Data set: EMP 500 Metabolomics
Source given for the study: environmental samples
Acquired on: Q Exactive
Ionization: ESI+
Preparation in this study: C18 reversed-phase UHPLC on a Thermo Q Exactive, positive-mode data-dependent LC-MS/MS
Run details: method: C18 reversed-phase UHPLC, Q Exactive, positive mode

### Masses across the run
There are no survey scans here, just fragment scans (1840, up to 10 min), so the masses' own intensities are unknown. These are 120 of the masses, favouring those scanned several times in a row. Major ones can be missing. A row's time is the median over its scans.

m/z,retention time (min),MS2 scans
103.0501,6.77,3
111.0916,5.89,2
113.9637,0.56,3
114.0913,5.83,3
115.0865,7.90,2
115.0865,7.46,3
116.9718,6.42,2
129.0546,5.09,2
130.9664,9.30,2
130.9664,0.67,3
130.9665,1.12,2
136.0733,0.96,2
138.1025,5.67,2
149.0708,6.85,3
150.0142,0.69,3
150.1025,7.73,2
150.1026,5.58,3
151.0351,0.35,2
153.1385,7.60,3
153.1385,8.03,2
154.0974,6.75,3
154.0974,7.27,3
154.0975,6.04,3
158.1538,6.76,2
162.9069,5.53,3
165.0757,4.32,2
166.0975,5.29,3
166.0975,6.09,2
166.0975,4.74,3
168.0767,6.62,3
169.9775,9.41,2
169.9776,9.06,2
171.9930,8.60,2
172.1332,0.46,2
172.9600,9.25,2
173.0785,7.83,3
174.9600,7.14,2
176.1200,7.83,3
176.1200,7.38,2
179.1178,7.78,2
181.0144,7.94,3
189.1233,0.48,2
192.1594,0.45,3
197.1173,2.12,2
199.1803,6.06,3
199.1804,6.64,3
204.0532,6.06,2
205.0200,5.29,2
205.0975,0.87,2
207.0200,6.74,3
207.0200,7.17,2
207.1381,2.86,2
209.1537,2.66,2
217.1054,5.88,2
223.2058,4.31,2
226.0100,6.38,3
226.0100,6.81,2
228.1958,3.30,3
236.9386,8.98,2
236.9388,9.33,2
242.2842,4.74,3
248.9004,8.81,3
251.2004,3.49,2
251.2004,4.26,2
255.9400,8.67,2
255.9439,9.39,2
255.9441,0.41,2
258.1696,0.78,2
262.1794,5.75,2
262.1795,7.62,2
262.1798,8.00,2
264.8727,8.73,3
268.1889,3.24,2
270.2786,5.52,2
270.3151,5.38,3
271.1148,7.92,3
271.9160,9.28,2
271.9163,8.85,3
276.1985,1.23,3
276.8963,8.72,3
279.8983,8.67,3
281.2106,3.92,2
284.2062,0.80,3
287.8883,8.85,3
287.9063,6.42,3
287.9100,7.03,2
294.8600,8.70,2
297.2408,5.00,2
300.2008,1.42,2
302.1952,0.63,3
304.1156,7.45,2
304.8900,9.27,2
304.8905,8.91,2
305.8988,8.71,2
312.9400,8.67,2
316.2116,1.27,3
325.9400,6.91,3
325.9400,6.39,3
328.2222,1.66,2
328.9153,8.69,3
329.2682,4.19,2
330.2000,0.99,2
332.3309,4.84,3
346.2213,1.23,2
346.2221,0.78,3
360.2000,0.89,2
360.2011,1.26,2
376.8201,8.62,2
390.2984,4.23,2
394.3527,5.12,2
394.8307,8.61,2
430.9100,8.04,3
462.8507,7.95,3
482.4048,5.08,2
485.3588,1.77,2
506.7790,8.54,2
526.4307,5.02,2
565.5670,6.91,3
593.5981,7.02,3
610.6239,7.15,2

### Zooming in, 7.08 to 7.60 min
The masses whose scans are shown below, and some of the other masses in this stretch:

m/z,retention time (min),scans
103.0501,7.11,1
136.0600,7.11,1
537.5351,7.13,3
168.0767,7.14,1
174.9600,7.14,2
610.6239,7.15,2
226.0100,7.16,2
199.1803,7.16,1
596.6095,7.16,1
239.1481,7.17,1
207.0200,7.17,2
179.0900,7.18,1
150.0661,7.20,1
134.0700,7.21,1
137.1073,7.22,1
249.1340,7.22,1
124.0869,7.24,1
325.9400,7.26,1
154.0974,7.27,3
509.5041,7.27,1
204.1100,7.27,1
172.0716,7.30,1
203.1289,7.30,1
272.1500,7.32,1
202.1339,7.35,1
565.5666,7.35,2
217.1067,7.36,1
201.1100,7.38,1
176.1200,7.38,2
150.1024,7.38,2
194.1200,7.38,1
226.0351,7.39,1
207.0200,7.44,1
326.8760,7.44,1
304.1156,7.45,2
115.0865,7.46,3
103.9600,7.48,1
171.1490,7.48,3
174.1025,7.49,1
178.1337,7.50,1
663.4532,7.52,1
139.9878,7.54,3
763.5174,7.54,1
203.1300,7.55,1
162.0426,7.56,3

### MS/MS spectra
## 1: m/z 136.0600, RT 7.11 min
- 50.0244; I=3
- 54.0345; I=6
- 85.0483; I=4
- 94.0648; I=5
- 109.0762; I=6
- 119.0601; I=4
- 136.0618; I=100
Ion formula probably C5H6N5+.

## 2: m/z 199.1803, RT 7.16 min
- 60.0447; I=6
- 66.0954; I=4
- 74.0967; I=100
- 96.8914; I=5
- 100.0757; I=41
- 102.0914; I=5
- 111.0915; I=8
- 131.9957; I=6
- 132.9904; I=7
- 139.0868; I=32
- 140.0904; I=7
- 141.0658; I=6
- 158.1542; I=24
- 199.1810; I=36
C11H23N2O+; most likely C11H22N2O as [M+H]+. No structure assigned. (p = 0.82).
Structure candidates for C11H22N2O [M+H]+, most likely first: 3-cyclohexyl-1,1-diethylurea, CCN(CC)C(=O)NC1CCCCC1: 0.36; other: 0.64
Peak assignments: 60.0447: C2H6NO+ (loss of C9H17N); 74.0967: C4H12N+ (loss of C7H11NO); 100.0757: C5H10NO+ (loss of C6H13N); 102.0914: C5H12NO+ (loss of C6H11N); 111.0915: C6H11N2+ (loss of C5H12O); 158.1542: C9H20NO+ (loss of C2H3N); 199.1810: precursor

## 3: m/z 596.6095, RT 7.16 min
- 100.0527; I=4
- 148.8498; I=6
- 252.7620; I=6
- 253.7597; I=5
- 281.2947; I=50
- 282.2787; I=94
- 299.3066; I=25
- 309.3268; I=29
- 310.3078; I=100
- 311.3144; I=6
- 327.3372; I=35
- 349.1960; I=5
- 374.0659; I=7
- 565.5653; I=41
Ion formula probably C37H78N3O2+. (p = 0.53).
Structure candidates for C37H74N2O2 [M+NH4]+, most likely first: N-[2-(heptadecanoylamino)ethyl]octadecanamide, CCCCCCCCCCCCCCCCCC(=O)NCCNC(=O)CCCCCCCCCCCCCCCC: 0.50; other: 0.50
Peak assignments: 281.2947: C18H37N2+; 282.2787: C18H36NO+; 299.3066: C18H39N2O+; 309.3268: C20H41N2+; 327.3372: C20H43N2O+; 565.5653: C36H73N2O2+ (loss of CH5N)

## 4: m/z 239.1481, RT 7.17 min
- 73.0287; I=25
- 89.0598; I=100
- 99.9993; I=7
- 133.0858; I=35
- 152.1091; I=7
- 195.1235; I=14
Likely pentaethylene glycol, OCCOCCOCCOCCOCCO (C10H22O6, [M+H]+). (p = 0.87). Class: Organooxygen compounds.
Structure candidates for C10H22O6 [M+H]+, most likely first: pentaethylene glycol, OCCOCCOCCOCCOCCO: 0.87; other: 0.13
Peak assignments: 73.0287: C3H5O2+; 89.0598: C4H9O2+ from *CCOCCO; 133.0858: C6H13O3+ from *CCOCCOCCO; 195.1235: C8H19O5+ (loss of C2H4O)

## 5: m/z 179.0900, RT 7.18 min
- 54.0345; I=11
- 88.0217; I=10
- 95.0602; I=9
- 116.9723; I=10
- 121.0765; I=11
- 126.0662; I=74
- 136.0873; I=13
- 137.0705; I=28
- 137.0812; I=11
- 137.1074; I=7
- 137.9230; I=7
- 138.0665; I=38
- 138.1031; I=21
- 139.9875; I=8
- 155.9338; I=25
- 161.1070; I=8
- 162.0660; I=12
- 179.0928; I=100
Ion formula probably C8H11N4O+. (p = 0.83).
Peak assignments: 54.0345: C3H4N+ (loss of C5H7N3O); 95.0602: C5H7N2+ (loss of C3H4N2O); 121.0765: C7H9N2+ (loss of CH2N2O); 126.0662: C5H8N3O+ (loss of C3H3N); 136.0873: C7H10N3+ (loss of HNCO); 137.0705: C7H9N2O+ (loss of CH2N2); 138.0665: C6H8N3O+ (loss of C2H3N); 162.0660: C8H8N3O+ (loss of NH3); 179.0928: precursor

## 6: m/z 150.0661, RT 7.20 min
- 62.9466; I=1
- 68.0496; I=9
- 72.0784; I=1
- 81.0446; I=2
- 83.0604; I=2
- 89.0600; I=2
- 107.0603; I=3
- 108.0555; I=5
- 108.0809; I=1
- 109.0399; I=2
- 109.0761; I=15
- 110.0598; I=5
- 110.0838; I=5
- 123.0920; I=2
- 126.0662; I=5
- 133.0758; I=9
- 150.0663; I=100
Ion formula probably C7H8N3O+.

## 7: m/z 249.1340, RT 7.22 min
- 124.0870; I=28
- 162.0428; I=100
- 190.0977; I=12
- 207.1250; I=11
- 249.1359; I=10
Ion formula probably C12H17N4O2+. This ion alone may not settle the call. (p = 0.83).
Peak assignments: 124.0870: C6H10N3+ (loss of C6H7NO2); 162.0428: C8H6N2O2+•; 190.0977: C10H12N3O+ (loss of C2H5NO); 207.1250: C10H15N4O+ (loss of C2H2O); 249.1359: precursor

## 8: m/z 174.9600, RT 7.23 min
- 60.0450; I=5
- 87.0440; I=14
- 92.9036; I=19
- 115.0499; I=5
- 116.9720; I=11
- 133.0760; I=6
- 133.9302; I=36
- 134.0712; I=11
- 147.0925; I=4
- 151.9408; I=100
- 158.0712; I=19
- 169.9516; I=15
Likely inorganic or metal-containing ion. (p = 0.80)

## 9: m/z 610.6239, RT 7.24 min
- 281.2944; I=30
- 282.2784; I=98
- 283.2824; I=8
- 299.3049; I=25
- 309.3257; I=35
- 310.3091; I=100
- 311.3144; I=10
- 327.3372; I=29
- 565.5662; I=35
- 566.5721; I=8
The ion is C38H80N3O2+. This ion alone may not settle the call. (p = 0.95).
Peak assignments: 281.2944: C18H37N2+; 282.2784: C18H36NO+; 299.3049: C18H39N2O+; 309.3257: C20H41N2+; 327.3372: C20H43N2O+; 565.5662: C36H73N2O2+ (loss of C2H7N)

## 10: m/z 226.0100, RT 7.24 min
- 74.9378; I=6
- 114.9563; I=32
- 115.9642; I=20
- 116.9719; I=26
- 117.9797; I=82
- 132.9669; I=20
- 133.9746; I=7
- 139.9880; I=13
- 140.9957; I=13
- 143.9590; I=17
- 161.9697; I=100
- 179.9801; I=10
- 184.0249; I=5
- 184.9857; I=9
Likely inorganic or metal-containing ion. (p = 0.80)

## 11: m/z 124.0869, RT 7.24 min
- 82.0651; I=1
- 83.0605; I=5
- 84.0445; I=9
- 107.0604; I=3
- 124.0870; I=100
The ion is C6H10N3+.

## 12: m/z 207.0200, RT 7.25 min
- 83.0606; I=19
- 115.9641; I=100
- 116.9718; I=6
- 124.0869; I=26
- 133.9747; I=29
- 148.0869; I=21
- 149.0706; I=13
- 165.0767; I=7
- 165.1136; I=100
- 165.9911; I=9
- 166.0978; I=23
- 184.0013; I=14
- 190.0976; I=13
Not annotated.

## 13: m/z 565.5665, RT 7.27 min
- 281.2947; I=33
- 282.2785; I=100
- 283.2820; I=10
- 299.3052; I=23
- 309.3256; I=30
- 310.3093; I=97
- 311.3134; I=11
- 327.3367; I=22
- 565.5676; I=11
Likely N-[2-(hexadecanoylamino)ethyl]octadecanamide, CCCCCCCCCCCCCCCCCC(=O)NCCNC(=O)CCCCCCCCCCCCCCC or a close isomer (C36H72N2O2, [M+H]+). (p = 0.73). Class: Fatty Acyls.
Peak assignments: 281.2947: C18H37N2+; 282.2785: C18H36NO+; 299.3052: C18H39N2O+; 309.3256: C20H41N2+; 310.3093: C20H40NO+; 327.3367: C20H43N2O+; 565.5676: precursor

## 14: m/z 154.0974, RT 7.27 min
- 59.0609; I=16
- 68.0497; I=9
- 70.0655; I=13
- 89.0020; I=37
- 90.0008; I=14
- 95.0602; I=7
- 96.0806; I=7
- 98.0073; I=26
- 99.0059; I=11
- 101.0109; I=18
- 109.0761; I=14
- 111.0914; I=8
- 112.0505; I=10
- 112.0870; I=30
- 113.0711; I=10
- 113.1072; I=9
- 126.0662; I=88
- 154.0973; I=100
C7H12N3O+; most likely C7H11N3O as [M+H]+. No structure assigned. (p = 0.86).
Structure candidates for C7H11N3O [M+H]+, most likely first: N-Acetylhistamine, CC(=O)NCCc1c[nH]cn1: 0.34; other: 0.66
Peak assignments: 59.0609: C2H7N2+ (loss of C5H5NO); 68.0497: C4H6N+ (loss of C3H6N2O); 70.0655: C4H8N+ (loss of C3H4N2O); 95.0602: C5H7N2+ (loss of C2H5NO); 96.0806: C6H10N+ (loss of CH2N2O); 109.0761: C6H9N2+ (loss of CH3NO); 111.0914: C6H11N2+ (loss of HNCO); 112.0505: C4H6N3O+ (loss of C3H6); 112.0870: C5H10N3+ (loss of C2H2O); 113.0711: C5H9N2O+ (loss of C2H3N); 126.0662: C5H8N3O+ (loss of C2H4); 154.0973: precursor

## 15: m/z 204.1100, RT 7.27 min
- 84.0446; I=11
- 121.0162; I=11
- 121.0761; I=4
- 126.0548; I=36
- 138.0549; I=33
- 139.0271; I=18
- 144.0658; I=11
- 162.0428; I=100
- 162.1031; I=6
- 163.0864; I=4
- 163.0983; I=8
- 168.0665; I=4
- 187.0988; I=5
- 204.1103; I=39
Small ions: 144.0658 C6H10NO3+, 84.0446 C4H6NO+.

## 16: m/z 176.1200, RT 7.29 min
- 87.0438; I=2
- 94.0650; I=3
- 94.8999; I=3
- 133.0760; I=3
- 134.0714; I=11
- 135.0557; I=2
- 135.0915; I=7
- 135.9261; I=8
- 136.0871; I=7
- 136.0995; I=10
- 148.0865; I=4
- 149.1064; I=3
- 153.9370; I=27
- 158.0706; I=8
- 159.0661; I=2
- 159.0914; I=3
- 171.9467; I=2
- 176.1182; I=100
Small ions: 136.0871 C7H10N3+, 135.0915 C8H11N2+, 134.0714 C7H8N3+, 133.0760 C8H9N2+, 94.0650 C6H8N+.

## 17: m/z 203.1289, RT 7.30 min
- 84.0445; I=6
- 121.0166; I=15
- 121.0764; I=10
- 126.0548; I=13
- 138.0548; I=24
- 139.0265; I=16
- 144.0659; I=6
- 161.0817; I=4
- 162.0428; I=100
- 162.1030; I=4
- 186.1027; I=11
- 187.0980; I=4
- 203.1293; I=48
Ion formula probably C11H15N4+. This spectrum alone may not be enough to confirm it. Much of the strong signal is not assigned to this ion.

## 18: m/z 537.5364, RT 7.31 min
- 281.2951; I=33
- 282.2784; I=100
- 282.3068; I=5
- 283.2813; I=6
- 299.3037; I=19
Tentatively N-[2-(hexadecanoylamino)ethyl]hexadecanamide, CCCCCCCCCCCCCCCC(=O)NCCNC(=O)CCCCCCCCCCCCCCC or a related isomer (C34H68N2O2, [M+H]+). (p = 0.66). Class: Fatty Acyls. This scan alone may not settle the call.
Peak assignments: 281.2951: C18H37N2+; 282.2784: C18H36NO+

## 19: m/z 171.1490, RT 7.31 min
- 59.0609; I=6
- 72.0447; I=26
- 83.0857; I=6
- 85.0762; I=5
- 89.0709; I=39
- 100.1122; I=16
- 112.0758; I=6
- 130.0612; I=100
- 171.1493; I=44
C9H19N2O+; most likely C9H18N2O as [M+H]+. No structure assigned.

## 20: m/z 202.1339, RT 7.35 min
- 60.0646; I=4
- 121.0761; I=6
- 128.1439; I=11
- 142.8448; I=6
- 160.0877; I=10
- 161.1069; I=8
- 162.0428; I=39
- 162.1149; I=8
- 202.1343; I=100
Ion formula probably C12H16N3+. This scan alone may not settle the call.

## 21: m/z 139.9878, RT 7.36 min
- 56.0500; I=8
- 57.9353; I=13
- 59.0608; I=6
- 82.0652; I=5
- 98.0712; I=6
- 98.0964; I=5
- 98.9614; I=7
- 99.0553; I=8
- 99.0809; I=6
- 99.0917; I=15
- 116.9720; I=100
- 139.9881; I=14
Probably not a sample metabolite as such: nickel adduct ion, NiC4H6N2+. (p = 0.60)

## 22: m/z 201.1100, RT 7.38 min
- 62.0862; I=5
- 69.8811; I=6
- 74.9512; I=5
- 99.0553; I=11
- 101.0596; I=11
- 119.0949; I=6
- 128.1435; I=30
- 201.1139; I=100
No annotation.

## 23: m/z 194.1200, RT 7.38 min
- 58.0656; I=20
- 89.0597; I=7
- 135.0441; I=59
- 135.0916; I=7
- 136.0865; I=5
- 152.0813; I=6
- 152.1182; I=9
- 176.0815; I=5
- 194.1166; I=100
C11H16NO2+; most likely C11H15NO2 as [M+H]+. No structure assigned. (p = 0.87).
Peak assignments: 58.0656: C3H8N+ (loss of C8H8O2); 135.0441: C8H7O2+ (loss of C3H9N); 194.1166: precursor

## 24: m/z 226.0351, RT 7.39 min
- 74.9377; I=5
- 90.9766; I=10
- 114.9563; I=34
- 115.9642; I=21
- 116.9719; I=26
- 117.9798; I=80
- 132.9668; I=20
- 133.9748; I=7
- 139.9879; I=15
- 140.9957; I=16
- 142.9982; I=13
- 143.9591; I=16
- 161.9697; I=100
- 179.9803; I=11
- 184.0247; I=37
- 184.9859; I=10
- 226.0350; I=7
Likely inorganic or metal-containing ion. This scan alone may not settle the call. (p = 0.78)

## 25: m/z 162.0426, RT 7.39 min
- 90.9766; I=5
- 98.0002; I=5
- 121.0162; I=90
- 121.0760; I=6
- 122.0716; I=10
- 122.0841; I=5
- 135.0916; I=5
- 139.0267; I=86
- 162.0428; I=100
Unassigned.

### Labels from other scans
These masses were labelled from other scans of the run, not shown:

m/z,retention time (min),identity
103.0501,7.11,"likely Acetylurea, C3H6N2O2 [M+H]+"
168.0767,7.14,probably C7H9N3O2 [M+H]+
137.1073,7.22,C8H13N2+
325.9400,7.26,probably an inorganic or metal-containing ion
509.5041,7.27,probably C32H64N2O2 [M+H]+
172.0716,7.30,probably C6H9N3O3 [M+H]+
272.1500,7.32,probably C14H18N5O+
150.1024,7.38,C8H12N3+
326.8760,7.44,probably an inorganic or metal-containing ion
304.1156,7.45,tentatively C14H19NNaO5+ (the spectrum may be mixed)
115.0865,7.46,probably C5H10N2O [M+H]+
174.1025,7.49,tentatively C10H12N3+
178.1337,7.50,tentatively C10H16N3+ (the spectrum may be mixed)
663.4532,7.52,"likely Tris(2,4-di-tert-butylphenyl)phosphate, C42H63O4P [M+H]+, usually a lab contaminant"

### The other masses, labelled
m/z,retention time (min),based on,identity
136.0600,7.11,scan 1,tentatively C5H6N5+
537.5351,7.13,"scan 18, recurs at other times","tentatively N-[2-(hexadecanoylamino)ethyl]hexadecanamide or an isomer, C34H68N2O2 [M+H]+, usually a lab contaminant (perhaps background, or a peak's tail)"
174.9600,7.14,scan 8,probably an inorganic or metal-containing ion
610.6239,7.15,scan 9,probably C38H80N3O2+
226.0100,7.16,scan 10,probably an inorganic or metal-containing ion
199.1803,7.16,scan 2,probably C11H22N2O [M+H]+
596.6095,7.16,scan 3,tentatively C37H78N3O2+
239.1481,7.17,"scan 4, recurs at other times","likely pentaethylene glycol, C10H22O6 [M+H]+, usually a lab contaminant (perhaps background, or a peak's tail)"
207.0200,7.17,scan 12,not assigned
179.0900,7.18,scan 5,tentatively C8H11N4O+
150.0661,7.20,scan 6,tentatively C7H8N3O+
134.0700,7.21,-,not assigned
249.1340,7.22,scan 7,tentatively C12H17N4O2+
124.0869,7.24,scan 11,probably C6H10N3+
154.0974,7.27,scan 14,probably C7H11N3O [M+H]+
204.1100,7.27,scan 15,not assigned
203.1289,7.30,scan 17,tentatively C11H15N4+ (the spectrum may be mixed)
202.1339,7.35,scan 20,tentatively C12H16N3+
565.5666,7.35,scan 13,"likely N-[2-(hexadecanoylamino)ethyl]octadecanamide or an isomer, C36H72N2O2 [M+H]+, usually a lab contaminant"
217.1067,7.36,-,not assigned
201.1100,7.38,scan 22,not assigned
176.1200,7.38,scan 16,not assigned
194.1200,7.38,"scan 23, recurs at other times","probably C11H15NO2 [M+H]+ (perhaps background, or a peak's tail)"
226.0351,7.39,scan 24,probably an inorganic or metal-containing ion
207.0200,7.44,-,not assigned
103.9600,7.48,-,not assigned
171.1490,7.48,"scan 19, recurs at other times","probably C9H18N2O [M+H]+ (perhaps background, or a peak's tail)"
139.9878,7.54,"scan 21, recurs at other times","probably a nickel adduct ion (perhaps background, or a peak's tail)"
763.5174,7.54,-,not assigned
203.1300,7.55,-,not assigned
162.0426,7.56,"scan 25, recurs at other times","not assigned (perhaps background, or a peak's tail)"